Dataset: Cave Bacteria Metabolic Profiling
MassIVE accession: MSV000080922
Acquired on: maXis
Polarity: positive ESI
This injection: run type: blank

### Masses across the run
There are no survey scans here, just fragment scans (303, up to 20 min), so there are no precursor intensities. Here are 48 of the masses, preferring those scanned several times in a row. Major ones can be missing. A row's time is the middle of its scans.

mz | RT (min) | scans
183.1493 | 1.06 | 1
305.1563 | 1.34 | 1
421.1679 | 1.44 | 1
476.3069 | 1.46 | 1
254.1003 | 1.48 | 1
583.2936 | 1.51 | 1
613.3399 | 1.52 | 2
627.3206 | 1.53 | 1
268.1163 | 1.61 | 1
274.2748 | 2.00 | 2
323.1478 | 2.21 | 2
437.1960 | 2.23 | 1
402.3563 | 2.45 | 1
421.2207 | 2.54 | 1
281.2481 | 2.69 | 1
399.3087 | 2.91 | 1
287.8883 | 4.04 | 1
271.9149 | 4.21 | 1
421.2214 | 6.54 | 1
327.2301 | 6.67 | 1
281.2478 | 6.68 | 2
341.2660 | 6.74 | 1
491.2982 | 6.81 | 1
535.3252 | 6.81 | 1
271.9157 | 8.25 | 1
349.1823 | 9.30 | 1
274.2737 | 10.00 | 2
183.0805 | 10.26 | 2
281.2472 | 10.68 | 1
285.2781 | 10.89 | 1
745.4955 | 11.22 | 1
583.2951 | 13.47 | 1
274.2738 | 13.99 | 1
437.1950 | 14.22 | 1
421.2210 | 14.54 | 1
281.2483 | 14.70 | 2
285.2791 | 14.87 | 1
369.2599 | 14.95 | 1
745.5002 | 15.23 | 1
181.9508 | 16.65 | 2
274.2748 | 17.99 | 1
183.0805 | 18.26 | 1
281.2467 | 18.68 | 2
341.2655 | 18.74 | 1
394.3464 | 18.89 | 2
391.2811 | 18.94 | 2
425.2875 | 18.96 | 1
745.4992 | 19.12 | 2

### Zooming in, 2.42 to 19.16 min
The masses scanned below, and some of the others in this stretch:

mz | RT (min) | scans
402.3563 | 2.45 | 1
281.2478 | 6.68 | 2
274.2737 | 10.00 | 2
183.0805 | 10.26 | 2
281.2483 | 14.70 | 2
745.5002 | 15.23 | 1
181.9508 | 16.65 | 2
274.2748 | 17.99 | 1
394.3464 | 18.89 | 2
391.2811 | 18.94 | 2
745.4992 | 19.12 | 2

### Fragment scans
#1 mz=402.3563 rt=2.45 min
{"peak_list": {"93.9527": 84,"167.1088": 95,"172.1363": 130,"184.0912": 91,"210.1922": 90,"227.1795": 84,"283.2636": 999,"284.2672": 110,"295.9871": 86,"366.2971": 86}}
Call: No confident match or formula.

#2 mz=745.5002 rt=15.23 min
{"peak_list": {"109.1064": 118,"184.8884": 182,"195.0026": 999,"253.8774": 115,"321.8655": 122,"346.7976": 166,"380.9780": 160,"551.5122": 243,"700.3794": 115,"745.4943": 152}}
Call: Best ion formula, uncertain: C38H75NaO10P+.
Annotated peaks: m/z 745.4943 C38H75NaO10P+ (precursor) | m/z 195.0026 C3H9NaO6P+

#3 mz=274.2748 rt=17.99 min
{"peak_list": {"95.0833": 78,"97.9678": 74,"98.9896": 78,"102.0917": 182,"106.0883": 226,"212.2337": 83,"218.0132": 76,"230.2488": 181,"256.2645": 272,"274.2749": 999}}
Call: Best ion formula, uncertain: C16H36NO2+.

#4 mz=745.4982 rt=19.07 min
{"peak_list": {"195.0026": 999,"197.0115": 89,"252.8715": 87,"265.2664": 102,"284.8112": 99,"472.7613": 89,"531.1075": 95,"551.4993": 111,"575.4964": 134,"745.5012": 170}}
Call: Likely formula C38H75O10P ([M+Na]+, ion C38H75NaO10P+). Likely class: Glycerophospholipids.
Annotated peaks: m/z 745.5012 C38H75NaO10P+ (precursor) | m/z 195.0026 C3H9NaO6P+

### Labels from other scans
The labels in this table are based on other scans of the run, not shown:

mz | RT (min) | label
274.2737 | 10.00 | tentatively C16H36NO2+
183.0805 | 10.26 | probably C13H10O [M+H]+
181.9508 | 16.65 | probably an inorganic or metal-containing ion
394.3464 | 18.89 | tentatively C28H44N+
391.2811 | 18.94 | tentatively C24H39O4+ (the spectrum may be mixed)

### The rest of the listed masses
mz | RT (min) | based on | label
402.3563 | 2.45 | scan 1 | unassigned
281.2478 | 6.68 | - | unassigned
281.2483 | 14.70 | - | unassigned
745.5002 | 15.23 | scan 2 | tentatively C38H75NaO10P+
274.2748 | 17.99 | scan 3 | tentatively C16H36NO2+
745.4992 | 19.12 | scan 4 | probably C38H75O10P [M+Na]+